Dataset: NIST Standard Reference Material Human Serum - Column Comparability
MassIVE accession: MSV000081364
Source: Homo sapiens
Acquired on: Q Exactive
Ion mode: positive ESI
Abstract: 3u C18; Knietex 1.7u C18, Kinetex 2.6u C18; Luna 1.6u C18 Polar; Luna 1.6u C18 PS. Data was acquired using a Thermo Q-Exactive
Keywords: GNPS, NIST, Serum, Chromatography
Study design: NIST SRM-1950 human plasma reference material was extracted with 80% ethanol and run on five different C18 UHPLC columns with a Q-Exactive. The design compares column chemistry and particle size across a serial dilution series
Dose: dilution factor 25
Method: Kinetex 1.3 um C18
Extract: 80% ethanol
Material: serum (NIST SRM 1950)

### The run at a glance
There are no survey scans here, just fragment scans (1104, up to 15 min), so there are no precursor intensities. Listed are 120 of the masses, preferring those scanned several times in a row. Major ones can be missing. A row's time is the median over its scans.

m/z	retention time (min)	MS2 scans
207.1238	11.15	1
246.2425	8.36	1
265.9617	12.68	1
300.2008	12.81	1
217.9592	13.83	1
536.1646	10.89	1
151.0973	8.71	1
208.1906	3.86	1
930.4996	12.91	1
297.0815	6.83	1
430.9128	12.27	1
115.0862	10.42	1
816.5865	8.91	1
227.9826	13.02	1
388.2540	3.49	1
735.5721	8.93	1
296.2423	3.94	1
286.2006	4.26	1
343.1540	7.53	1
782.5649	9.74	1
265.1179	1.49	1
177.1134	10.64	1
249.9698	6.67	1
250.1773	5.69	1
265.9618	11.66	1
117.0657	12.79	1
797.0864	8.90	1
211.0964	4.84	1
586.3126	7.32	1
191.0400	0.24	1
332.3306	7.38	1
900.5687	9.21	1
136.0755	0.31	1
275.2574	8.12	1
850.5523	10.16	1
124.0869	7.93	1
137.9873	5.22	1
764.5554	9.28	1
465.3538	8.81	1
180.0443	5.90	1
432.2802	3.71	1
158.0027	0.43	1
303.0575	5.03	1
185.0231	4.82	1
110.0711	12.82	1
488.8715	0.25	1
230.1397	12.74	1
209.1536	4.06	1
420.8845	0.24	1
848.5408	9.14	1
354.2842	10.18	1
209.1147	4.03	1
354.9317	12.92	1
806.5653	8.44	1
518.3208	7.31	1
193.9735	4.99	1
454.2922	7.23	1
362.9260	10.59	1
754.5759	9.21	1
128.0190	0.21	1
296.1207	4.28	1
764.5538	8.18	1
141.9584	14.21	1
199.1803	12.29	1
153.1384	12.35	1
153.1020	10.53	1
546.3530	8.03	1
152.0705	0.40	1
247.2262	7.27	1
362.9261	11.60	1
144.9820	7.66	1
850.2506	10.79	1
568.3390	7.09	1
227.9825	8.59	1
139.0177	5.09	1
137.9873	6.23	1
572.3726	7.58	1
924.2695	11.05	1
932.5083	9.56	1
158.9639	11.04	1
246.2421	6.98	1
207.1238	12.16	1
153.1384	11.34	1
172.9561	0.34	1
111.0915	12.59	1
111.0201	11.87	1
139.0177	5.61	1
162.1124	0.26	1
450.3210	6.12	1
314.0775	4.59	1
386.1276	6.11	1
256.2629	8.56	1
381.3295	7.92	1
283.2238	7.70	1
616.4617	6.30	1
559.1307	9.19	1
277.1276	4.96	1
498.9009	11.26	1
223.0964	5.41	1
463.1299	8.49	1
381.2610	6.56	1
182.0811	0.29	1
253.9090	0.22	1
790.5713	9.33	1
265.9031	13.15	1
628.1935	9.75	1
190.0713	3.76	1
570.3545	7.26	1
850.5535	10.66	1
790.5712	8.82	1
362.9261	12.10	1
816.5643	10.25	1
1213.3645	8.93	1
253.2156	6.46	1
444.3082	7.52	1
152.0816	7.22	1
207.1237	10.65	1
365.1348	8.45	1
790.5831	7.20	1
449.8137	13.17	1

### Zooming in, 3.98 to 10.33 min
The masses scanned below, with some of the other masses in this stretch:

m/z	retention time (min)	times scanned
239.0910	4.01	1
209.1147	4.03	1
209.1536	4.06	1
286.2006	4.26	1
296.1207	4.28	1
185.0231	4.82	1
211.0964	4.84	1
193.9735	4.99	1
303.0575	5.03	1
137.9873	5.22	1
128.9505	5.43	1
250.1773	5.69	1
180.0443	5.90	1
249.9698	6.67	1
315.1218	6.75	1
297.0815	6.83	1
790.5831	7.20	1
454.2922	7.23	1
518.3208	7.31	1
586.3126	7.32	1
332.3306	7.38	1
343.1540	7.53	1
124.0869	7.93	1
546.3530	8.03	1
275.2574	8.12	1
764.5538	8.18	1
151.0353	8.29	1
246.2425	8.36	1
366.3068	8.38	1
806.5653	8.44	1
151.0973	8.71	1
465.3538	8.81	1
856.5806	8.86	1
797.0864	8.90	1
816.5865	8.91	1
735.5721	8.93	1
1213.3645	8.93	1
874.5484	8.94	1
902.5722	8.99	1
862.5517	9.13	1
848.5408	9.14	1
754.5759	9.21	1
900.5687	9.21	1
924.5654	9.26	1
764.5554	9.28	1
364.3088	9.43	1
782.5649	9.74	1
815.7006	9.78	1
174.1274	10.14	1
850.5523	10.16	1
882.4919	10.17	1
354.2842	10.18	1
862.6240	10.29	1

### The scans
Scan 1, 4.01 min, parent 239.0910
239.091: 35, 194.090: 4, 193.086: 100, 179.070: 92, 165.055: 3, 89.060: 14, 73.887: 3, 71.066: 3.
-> C12H15O5+; most likely C12H14O5 as [M+H]+. No structure assigned.
Peaks:
- 239.091 C12H15O5+ (precursor)
- 193.086 C11H13O3+ (CH2O2 lost)
- 179.070 C10H11O3+ (C2H4O2 lost)
- 89.060 C4H9O2+
Ranked candidates for C12H14O5 [M+H]+:
- 3-carboxy-4-methyl-5-propylene-2-furanpropanoic acid, CC=Cc1oc(CCC(=O)O)c(C(=O)O)c1C (0.35)
- 3,4-dimethyl-5-carboxyethyl-2-furanacrylic acid, Cc1c(C=CC(=O)O)oc(CCC(=O)O)c1C (0.14)
- CC1=CC(=O)C(CC(=O)O)(CC(=O)O)C(C)=C1 (0.04)
- CC1=CC=C(C)C(CC(=O)O)(CC(=O)O)C1=O (0.03)
- not listed (0.44)

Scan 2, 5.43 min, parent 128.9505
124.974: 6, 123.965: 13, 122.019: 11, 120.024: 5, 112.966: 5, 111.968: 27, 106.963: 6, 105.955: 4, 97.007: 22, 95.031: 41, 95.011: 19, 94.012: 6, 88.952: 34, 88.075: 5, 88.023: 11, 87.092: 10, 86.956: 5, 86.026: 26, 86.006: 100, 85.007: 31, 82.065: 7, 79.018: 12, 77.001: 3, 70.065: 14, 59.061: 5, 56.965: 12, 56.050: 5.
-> No confident match or formula.

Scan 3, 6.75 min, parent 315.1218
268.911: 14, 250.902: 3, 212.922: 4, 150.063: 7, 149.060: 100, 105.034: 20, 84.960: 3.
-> [M+H]+ of C18H18O5; best candidate, uncertain: Diethylene glycol dibenzoate, O=C(OCCOCCOC(=O)c1ccccc1)c1ccccc1. Likely class: Benzene and substituted derivatives.
Peaks:
- 149.060 C9H9O2+
- 105.034 C7H5O+
Ranked candidates for C18H18O5 [M+H]+:
- Diethylene glycol dibenzoate, O=C(OCCOCCOC(=O)c1ccccc1)c1ccccc1 (0.50)
- not listed (0.50)

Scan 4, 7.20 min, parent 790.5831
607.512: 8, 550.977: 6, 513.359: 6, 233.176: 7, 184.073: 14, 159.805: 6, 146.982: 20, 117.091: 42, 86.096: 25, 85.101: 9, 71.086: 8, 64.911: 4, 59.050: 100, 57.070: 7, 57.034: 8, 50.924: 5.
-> The ion is C39H84NO14+. Likely class: Organooxygen compounds.
Peaks:
- 607.512 C34H71O8+
- 117.091 C6H13O2+
- 85.101 C6H13+
- 71.086 C5H11+
- 59.050 C3H7O+
- 57.070 C4H9+
- 57.034 C3H5O+

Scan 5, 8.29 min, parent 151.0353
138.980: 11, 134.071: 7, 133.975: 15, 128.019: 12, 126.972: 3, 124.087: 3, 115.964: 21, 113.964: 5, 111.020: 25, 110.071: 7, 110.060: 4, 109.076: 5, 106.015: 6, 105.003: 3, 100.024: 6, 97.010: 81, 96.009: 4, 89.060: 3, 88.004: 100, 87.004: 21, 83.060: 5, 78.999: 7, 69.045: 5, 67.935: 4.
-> Not annotated.

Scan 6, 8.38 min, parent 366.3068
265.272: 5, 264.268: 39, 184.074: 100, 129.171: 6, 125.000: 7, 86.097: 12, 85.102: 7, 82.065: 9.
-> Unassigned.

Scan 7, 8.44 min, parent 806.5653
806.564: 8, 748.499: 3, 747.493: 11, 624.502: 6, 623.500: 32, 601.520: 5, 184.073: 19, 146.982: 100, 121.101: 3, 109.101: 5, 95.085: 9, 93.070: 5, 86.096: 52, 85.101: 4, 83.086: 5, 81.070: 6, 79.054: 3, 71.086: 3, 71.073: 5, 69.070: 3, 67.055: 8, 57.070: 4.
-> C44H82NNaO8P+; most likely C44H82NO8P as [M+Na]+. No structure assigned. Likely class: Glycerophospholipids.
Peaks:
- 806.564 C44H82NNaO8P+ (precursor)
- 747.493 C41H73NaO8P+ (C3H9N lost)
- 601.520 C39H69O4+
- 146.982 C2H5NaO4P+
- 109.101 C8H13+
- 95.085 C7H11+
- 93.070 C7H9+
- 86.096 C5H12N+
- 83.086 C6H11+
- 81.070 C6H9+
- 67.055 C5H7+

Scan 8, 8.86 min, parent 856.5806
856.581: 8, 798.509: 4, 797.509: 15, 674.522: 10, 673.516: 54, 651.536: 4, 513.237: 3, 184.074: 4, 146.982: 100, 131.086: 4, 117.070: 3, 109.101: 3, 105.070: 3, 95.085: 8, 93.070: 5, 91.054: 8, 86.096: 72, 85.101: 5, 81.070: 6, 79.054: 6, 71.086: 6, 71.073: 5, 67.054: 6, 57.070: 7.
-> C48H84NNaO8P+; most likely C48H84NO8P as [M+Na]+. No structure assigned. Likely class: Glycerophospholipids.
Peaks:
- 856.581 C48H84NNaO8P+ (precursor)
- 797.509 C45H75NaO8P+ (C3H9N lost)
- 146.982 C2H5NaO4P+
- 95.085 C7H11+
- 93.070 C7H9+
- 91.054 C7H7+
- 86.096 C5H12N+
- 85.101 C6H13+
- 81.070 C6H9+
- 79.054 C6H7+
- 71.086 C5H11+
- 67.054 C5H7+
- 57.070 C4H9+

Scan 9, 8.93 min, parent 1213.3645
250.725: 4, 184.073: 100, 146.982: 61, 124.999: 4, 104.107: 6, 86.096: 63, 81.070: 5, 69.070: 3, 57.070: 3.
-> Unknown.

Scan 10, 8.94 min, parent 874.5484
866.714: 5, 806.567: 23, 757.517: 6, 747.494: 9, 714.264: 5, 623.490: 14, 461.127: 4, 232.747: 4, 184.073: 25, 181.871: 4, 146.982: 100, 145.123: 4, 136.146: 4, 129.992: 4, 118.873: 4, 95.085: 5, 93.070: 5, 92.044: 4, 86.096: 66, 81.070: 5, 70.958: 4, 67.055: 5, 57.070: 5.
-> Unknown.

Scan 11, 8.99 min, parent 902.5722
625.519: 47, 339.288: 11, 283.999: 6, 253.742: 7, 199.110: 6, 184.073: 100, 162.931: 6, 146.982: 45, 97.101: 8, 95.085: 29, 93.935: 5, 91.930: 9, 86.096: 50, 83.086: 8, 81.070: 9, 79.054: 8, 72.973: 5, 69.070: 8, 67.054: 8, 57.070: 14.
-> Unassigned.

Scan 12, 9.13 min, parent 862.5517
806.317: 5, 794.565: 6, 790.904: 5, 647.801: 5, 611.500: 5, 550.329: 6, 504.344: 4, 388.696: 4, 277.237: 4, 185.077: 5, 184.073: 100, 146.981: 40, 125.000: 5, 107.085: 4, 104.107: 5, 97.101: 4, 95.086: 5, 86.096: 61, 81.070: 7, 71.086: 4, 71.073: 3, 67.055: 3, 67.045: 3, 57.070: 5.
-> Unknown.

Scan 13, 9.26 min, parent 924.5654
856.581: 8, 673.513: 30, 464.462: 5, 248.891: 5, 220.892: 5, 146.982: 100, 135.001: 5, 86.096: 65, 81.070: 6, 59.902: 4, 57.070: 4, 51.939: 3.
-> No confident match or formula.

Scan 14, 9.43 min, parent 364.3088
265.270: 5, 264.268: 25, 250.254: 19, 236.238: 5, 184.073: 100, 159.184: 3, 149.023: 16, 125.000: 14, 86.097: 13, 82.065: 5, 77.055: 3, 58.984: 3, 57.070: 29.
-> Not annotated.

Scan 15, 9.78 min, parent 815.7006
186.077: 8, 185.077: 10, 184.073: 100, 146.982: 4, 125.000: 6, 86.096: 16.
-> Lipid SM 42:1;O2 (C47H95N2O6P, [M+H]+); chains and positions are not fixed.
Peaks:
- 184.073 C5H15NO4P+
- 125.000 C2H6O4P+
- 86.096 C5H12N+

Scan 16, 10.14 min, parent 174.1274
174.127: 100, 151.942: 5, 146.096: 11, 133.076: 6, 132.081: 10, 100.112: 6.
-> C12H16N+; most likely C12H15N as [M+H]+. No structure assigned.
Peaks:
- 174.127 C12H16N+ (precursor)
- 146.096 C10H12N+ (C2H4 lost)
- 132.081 C9H10N+ (C3H6 lost)
Ranked candidates for C12H15N [M+H]+:
- Julolidine, c1cc2c3c(c1)CCCN3CCC2 (0.40)
- 2,3,3a,4,5,6-hexahydro-1H-benzo[de]quinoline, c1cc2c3c(c1)NCCC3CCC2 (0.06)
- 2,3,4,7,8,9-hexahydro-1H-cyclopenta[f]quinoline, c1cc2c(c3c1CCC3)CCCN2 (0.05)
- not listed (0.49)

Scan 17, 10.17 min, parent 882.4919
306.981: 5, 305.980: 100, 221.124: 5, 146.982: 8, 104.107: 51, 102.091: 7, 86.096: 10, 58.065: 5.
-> Unassigned.

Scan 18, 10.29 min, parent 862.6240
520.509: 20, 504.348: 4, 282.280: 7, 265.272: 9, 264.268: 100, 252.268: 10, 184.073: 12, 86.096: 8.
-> C46H88NO13+; most likely C46H87NO13 as [M+H]+. No structure assigned. Likely class: Sphingolipids.
Peaks:
- 520.509 C34H66NO2+
- 282.280 C18H36NO+
- 264.268 C18H34N+
- 252.268 C17H34N+
- 86.096 C5H12N+

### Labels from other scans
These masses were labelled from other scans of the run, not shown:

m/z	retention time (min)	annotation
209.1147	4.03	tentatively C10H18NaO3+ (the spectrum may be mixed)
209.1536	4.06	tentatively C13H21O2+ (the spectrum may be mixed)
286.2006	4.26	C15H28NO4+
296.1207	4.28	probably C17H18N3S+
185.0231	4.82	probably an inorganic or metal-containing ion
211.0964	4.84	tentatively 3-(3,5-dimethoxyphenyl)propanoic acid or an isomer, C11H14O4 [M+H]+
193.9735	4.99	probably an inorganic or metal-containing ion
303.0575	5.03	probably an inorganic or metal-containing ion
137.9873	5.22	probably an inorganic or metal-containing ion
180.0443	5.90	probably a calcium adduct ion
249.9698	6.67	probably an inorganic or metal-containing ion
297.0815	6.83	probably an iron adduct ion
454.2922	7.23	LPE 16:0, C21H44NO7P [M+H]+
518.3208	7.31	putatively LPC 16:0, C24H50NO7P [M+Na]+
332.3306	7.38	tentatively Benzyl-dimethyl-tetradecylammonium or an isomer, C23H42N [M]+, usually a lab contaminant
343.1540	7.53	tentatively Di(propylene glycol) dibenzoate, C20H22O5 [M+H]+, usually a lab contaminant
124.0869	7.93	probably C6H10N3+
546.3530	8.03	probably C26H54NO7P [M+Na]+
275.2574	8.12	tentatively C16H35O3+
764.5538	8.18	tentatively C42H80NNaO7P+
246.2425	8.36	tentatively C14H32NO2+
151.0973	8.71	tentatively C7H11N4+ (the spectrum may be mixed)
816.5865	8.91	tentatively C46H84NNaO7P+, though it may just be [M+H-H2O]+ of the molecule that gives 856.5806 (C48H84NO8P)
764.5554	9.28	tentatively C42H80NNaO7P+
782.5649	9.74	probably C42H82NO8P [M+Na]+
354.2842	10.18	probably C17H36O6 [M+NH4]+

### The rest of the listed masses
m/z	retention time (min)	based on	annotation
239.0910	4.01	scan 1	probably C12H14O5 [M+H]+
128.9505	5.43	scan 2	unknown
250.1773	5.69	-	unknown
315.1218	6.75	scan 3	tentatively Diethylene glycol dibenzoate, C18H18O5 [M+H]+, usually a lab contaminant
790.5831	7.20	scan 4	C39H84NO14+
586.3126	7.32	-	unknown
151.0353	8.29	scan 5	unknown
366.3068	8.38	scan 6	unknown
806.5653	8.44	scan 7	probably C44H82NO8P [M+Na]+
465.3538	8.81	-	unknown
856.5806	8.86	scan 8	probably C48H84NO8P [M+Na]+
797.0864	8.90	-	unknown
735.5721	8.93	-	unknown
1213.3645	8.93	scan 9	unknown
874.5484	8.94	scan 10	unknown
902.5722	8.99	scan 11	unknown
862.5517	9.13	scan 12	unknown
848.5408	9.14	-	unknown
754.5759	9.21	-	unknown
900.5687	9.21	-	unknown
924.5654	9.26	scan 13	unknown
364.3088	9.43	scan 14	unknown
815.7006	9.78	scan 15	SM 42:1;O2, C47H95N2O6P [M+H]+
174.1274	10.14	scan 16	probably C12H15N [M+H]+
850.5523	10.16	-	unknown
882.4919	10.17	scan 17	unknown
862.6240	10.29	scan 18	probably C46H87NO13 [M+H]+